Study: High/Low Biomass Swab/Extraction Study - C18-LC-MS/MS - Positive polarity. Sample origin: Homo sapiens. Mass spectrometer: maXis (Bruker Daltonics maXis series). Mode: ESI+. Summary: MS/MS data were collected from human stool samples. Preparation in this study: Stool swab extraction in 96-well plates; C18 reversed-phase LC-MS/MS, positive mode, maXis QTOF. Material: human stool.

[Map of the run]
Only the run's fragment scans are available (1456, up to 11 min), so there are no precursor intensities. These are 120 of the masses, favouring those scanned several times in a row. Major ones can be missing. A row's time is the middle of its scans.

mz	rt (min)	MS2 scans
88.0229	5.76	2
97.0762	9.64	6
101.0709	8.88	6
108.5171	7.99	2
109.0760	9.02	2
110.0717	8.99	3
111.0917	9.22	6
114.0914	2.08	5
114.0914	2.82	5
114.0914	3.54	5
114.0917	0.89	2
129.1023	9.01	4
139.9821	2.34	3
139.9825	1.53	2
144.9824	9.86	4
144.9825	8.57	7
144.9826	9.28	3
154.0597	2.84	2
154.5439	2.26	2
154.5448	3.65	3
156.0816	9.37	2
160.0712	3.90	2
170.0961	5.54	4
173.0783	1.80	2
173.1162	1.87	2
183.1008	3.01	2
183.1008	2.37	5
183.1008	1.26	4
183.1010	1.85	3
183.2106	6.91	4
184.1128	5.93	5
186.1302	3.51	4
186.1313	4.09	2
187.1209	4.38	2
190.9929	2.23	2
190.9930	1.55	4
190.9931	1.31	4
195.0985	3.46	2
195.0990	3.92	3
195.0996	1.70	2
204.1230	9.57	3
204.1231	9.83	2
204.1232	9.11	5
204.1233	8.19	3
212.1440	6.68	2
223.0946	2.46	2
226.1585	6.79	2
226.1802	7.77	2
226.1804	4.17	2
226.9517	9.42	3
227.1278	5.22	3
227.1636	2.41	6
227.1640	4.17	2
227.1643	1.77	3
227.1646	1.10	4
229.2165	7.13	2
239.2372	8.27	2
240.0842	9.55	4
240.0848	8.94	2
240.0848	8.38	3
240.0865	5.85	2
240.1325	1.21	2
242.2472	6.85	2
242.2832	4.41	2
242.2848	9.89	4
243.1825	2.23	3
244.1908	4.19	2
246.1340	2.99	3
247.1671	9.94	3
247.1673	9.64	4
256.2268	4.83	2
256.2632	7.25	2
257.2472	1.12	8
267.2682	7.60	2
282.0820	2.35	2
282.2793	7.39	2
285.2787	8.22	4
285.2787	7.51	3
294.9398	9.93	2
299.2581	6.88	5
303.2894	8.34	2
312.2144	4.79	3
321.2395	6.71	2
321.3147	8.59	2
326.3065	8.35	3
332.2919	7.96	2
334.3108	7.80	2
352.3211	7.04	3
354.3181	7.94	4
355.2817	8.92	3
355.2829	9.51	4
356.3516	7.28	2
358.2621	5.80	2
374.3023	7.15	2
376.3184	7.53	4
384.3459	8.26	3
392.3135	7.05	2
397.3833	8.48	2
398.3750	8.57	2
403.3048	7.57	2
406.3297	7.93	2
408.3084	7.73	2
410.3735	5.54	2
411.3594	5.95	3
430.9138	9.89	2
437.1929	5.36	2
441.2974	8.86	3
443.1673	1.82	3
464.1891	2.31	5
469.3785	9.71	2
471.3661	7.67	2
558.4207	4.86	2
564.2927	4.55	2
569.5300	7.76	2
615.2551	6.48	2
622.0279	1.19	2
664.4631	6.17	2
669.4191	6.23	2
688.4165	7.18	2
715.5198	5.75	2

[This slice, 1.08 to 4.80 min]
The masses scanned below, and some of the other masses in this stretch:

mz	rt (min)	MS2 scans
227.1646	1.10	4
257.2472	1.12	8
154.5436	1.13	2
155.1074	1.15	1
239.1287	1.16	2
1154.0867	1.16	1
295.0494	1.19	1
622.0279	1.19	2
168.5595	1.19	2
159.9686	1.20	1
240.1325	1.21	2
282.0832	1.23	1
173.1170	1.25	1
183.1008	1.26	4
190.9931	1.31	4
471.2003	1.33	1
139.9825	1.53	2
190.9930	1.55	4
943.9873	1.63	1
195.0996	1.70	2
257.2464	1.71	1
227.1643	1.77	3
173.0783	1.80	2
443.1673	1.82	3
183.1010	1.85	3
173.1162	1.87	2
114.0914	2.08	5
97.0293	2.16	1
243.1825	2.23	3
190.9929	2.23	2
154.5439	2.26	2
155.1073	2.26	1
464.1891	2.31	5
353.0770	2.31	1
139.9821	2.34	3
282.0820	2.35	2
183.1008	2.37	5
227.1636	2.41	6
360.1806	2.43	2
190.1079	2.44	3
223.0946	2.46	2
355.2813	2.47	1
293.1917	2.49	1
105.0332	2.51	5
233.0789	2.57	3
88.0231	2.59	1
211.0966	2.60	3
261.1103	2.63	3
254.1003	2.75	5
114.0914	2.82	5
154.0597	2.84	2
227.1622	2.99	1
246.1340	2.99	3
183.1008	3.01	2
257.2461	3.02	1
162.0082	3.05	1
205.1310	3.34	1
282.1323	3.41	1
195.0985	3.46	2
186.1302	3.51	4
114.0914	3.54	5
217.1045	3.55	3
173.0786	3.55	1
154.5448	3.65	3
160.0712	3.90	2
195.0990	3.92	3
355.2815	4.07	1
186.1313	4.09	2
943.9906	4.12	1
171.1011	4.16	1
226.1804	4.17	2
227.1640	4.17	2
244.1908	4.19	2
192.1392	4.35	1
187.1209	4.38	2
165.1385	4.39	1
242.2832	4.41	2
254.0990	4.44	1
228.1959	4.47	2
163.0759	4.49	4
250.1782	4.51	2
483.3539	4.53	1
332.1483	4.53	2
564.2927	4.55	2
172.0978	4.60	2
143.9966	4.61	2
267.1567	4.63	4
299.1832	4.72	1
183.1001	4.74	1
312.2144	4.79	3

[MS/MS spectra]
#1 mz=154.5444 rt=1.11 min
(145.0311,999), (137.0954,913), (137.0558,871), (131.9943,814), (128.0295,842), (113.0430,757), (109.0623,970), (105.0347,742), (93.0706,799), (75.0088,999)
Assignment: Unassigned.

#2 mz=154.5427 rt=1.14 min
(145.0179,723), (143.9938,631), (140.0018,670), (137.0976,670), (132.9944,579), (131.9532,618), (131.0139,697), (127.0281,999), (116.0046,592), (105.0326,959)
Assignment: Not annotated.

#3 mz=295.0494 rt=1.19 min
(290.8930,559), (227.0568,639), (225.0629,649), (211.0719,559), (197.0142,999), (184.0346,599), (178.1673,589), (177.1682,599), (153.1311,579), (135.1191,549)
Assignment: Tentative formulas, best first: C11H11N4O4S+ 0.24.

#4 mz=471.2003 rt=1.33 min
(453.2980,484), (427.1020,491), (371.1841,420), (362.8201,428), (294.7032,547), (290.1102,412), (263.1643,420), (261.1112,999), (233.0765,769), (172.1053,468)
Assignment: Tentative composition C24H32NaO8+. Much of the strong signal is not assigned to this ion.

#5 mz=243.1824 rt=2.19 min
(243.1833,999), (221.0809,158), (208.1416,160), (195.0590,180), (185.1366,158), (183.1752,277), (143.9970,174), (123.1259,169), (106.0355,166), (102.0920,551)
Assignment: Unassigned.

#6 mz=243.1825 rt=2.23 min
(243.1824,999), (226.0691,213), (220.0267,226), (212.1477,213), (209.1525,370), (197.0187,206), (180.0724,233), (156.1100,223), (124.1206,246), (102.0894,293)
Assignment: No confident match or formula.

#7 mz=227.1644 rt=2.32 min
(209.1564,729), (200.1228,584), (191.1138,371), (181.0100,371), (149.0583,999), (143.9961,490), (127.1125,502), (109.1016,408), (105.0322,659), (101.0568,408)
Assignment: Tentative composition C13H23O3+. Much of the strong signal is not assigned to this ion.

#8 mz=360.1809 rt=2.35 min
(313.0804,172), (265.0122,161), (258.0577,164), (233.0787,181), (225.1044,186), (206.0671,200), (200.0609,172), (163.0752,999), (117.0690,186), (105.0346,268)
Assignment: Tentative composition C20H26NO5+. Much of the strong signal is not assigned to this ion.

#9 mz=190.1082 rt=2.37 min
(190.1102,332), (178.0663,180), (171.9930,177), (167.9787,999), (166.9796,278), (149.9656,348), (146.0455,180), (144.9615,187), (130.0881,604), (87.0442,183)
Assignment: Tentative composition C8H16NO4+. A better scan would help confirm this. Much of the strong signal is not assigned to this ion.

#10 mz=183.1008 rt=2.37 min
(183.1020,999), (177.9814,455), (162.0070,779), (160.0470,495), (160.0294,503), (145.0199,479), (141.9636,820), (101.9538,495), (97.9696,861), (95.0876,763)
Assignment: Composition C10H15O3+; not identified further. A better scan would help confirm this. Much of the strong signal is not assigned to this ion.

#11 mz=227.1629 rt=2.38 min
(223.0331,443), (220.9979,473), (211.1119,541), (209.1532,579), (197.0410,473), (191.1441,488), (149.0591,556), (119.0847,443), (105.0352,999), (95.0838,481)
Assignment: Mass differences fit H2O to 209.1532.

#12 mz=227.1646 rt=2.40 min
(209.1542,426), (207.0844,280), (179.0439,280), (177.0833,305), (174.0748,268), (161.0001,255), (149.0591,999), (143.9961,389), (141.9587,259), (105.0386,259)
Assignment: Tentative composition C13H23O3+. Much of the strong signal is not assigned to this ion.

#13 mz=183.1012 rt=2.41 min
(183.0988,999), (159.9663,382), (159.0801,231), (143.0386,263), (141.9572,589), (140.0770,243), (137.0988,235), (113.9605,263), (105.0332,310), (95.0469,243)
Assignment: No annotation.

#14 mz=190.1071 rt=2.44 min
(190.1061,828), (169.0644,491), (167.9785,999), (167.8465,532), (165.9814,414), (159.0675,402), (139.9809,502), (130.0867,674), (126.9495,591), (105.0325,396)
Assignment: Tentative composition C8H16NO4+. A better scan would help confirm this. Much of the strong signal is not assigned to this ion.

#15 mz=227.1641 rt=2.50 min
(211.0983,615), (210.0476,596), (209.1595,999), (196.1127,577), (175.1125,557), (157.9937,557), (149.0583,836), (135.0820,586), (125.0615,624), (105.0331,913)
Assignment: Tentative composition C13H23O3+. Much of the strong signal is not assigned to this ion.

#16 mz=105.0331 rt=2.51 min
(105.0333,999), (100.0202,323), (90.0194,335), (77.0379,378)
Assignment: Composition C7H5O+; not identified further. A better scan would help confirm this.

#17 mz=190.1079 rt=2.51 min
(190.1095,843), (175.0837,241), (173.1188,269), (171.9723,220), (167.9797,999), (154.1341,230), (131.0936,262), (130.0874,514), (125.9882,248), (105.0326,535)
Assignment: Tentative composition C8H16NO4+. Much of the strong signal is not assigned to this ion.

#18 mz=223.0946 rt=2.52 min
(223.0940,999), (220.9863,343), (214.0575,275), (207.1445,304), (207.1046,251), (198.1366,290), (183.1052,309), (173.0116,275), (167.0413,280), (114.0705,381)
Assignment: Tentative composition C10H16NaO4+. Another ion of the same compound would help confirm this. Much of the strong signal is not assigned to this ion.

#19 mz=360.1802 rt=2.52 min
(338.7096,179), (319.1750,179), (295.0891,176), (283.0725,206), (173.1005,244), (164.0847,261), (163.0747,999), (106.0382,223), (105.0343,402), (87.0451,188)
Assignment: Tentative composition C20H26NO5+. Much of the strong signal is not assigned to this ion.

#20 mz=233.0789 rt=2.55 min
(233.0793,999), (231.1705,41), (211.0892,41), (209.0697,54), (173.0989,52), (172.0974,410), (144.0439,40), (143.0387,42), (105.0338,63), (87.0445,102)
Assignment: Tentative composition C11H14NaO4+. Another ion of the same compound would help confirm this.

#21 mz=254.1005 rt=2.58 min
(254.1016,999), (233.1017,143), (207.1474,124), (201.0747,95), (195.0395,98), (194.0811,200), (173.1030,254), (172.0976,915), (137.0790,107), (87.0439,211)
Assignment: Tentative composition C10H17NNaO5+. Estimated probability 0.57.
Annotated peaks: m/z 87.0439 C4H7O2+; m/z 172.0976 C8H14NO3+ (C2H3NaO2 lost); m/z 194.0811 C10H12NO3+; m/z 254.1016 precursor
Possible structures for C10H17NO5 [M+Na]+ (probability): 2-[acetyl(2-acetyloxyethyl)amino]ethyl acetate, CC(=O)OCCN(CCOC(C)=O)C(C)=O: 0.38; none of these: 0.62

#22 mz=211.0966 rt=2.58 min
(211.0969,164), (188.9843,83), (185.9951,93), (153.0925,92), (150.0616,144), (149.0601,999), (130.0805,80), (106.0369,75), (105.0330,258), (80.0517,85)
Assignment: Tentative composition C11H15O4+. Estimated probability 0.81.
Annotated peaks: m/z 105.0330 C7H5O+; m/z 149.0601 C9H9O2+ (C2H6O2 lost); m/z 153.0925 C9H13O2+ (C2H2O2 lost); m/z 211.0969 precursor

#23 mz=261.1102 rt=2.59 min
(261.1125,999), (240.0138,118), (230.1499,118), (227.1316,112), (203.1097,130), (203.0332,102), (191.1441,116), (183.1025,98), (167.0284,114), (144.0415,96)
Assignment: Tentative composition C13H18NaO4+. Another ion of the same compound would help confirm this.

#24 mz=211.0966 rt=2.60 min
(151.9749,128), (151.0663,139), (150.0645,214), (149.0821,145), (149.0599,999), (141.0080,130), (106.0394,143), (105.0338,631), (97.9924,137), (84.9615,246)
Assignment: Likely formula C11H14O4 ([M+H]+, ion C11H15O4+).

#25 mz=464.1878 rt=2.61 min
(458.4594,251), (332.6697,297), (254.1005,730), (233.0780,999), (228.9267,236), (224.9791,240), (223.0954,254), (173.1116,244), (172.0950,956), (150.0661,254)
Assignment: Unassigned.

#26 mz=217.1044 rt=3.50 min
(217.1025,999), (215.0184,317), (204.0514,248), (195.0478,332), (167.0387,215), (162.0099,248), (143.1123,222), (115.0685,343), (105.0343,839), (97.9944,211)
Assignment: Unassigned.

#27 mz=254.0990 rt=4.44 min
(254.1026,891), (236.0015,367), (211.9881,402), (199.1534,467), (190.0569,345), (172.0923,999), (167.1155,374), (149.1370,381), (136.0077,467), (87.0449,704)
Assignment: Tentative composition C10H17NNaO5+. A better scan would help confirm this. Much of the strong signal is not assigned to this ion.

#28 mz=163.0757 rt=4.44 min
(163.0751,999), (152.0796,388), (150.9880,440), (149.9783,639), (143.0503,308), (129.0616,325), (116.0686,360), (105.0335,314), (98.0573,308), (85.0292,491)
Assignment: Tentative composition C10H11O2+. A better scan would help confirm this. Much of the strong signal is not assigned to this ion.

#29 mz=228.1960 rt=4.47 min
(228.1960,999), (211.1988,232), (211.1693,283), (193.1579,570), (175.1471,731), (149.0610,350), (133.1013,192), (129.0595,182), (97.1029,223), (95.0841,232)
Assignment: Tentative composition C13H26NO2+. Much of the strong signal is not assigned to this ion.

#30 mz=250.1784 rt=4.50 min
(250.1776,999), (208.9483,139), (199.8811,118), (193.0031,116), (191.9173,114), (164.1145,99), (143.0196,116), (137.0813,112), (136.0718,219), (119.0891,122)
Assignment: Tentative composition C13H25NNaO2+. Another ion of the same compound would help confirm this.

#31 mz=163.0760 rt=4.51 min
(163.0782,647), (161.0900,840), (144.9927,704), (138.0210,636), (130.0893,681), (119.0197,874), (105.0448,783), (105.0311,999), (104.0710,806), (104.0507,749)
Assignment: Unassigned.

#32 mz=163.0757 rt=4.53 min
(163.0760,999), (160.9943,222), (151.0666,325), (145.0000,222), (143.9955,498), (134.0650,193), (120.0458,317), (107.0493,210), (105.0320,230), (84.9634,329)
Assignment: Tentative composition C10H11O2+. A better scan would help confirm this. Much of the strong signal is not assigned to this ion.

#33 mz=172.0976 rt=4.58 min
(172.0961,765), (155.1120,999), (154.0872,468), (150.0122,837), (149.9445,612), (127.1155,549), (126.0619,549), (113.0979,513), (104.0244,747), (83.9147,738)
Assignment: Tentative composition C8H14NO3+. A better scan would help confirm this. Much of the strong signal is not assigned to this ion.

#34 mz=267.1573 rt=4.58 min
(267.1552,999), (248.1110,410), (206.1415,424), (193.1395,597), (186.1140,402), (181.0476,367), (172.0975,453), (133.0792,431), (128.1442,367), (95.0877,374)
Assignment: Fragments with one fitting formula: 128.1442 C8H18N+.

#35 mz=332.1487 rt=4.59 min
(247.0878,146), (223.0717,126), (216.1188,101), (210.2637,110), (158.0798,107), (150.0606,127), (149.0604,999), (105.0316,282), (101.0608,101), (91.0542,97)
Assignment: Tentative composition C18H22NO5+. A better scan would help confirm this. Estimated probability 0.80.
Annotated peaks: m/z 91.0542 C7H7+; m/z 101.0608 C5H9O2+; m/z 149.0604 C9H9O2+
Possible structures for C18H18O5 [M+NH4]+ (probability): Diethylene glycol dibenzoate, O=C(OCCOCCOC(=O)c1ccccc1)c1ccccc1: 0.22; none of these: 0.78

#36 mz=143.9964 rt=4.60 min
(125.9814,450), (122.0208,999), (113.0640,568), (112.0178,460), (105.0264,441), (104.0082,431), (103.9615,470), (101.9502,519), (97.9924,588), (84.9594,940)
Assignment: Mass differences fit C3H6 to 101.9502.

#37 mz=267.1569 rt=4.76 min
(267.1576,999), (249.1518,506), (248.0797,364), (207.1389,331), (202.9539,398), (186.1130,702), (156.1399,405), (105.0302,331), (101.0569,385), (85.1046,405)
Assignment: No confident match or formula.

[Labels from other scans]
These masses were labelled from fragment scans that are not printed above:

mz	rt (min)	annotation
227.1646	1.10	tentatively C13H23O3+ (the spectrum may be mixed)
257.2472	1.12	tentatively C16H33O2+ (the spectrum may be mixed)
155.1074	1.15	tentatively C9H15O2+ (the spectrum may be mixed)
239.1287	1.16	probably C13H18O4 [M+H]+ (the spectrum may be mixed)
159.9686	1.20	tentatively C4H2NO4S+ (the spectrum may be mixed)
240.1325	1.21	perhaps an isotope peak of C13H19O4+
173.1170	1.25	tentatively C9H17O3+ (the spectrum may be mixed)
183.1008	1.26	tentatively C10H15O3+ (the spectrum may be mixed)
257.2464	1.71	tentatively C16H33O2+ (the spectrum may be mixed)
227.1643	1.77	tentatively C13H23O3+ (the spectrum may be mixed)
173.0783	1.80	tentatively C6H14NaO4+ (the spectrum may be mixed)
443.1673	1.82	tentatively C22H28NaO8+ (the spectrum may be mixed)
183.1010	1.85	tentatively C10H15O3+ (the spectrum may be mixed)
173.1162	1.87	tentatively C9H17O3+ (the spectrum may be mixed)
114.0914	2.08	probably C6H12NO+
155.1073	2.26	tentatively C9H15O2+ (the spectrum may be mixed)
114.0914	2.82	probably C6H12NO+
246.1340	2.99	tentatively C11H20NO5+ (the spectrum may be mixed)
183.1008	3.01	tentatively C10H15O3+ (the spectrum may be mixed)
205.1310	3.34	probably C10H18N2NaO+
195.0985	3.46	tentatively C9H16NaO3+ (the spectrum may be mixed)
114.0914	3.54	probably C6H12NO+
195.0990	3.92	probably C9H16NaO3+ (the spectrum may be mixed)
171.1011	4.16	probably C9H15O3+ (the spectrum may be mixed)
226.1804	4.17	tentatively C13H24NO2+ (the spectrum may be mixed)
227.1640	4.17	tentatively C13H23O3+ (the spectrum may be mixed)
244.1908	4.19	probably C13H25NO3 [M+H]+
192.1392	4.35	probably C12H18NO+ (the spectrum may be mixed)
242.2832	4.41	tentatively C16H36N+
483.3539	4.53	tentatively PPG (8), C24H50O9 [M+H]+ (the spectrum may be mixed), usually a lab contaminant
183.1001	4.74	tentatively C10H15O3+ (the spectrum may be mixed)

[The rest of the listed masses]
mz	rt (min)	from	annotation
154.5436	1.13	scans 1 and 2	not assigned
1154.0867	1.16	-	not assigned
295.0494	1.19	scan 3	not assigned
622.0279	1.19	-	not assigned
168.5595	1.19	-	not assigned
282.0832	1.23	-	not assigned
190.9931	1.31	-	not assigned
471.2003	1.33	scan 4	tentatively C24H32NaO8+ (the spectrum may be mixed)
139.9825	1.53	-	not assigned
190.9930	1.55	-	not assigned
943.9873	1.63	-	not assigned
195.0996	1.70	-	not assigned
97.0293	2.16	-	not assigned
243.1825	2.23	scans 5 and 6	not assigned
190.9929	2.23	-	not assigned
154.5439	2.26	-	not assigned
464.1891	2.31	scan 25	not assigned
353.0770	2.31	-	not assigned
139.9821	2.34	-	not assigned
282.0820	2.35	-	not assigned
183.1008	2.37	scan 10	probably C10H15O3+ (the spectrum may be mixed)
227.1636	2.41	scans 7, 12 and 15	tentatively C13H23O3+ (the spectrum may be mixed)
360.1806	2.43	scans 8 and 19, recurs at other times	tentatively C20H26NO5+ (the spectrum may be mixed) (perhaps background, or a peak's tail)
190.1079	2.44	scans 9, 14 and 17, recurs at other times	tentatively C8H16NO4+ (the spectrum may be mixed) (perhaps background, or a peak's tail)
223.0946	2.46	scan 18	tentatively C10H16NaO4+ (the spectrum may be mixed)
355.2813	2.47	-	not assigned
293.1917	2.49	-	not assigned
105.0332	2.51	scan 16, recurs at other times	probably C7H5O+ (perhaps background, or a peak's tail)
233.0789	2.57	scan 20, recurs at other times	tentatively C11H14NaO4+ (perhaps background, or a peak's tail)
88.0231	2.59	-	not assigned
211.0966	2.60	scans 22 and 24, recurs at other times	probably C11H14O4 [M+H]+ (perhaps background, or a peak's tail)
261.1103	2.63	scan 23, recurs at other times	tentatively C13H18NaO4+ (perhaps background, or a peak's tail)
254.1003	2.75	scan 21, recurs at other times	tentatively C10H17NNaO5+ (perhaps background, or a peak's tail)
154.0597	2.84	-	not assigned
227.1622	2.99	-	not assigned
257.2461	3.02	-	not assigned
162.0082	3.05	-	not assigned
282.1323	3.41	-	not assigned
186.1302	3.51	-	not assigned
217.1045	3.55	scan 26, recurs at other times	not assigned (perhaps background, or a peak's tail)
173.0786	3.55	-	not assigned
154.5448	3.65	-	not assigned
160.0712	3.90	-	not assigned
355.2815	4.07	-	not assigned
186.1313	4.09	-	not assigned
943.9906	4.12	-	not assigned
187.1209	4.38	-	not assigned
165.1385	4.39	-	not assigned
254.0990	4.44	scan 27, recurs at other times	tentatively C10H17NNaO5+ (the spectrum may be mixed) (perhaps background, or a peak's tail)
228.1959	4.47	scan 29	tentatively C13H26NO2+ (the spectrum may be mixed)
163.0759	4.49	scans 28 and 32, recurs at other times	tentatively C10H11O2+ (the spectrum may be mixed) (perhaps background, or a peak's tail)
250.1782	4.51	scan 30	tentatively C13H25NNaO2+
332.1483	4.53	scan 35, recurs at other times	tentatively C18H22NO5+ (perhaps background, or a peak's tail)
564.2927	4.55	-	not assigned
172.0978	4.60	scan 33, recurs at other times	tentatively C8H14NO3+ (the spectrum may be mixed) (perhaps background, or a peak's tail)
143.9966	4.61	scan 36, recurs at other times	not assigned (perhaps background, or a peak's tail)
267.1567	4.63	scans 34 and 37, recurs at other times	not assigned (perhaps background, or a peak's tail)
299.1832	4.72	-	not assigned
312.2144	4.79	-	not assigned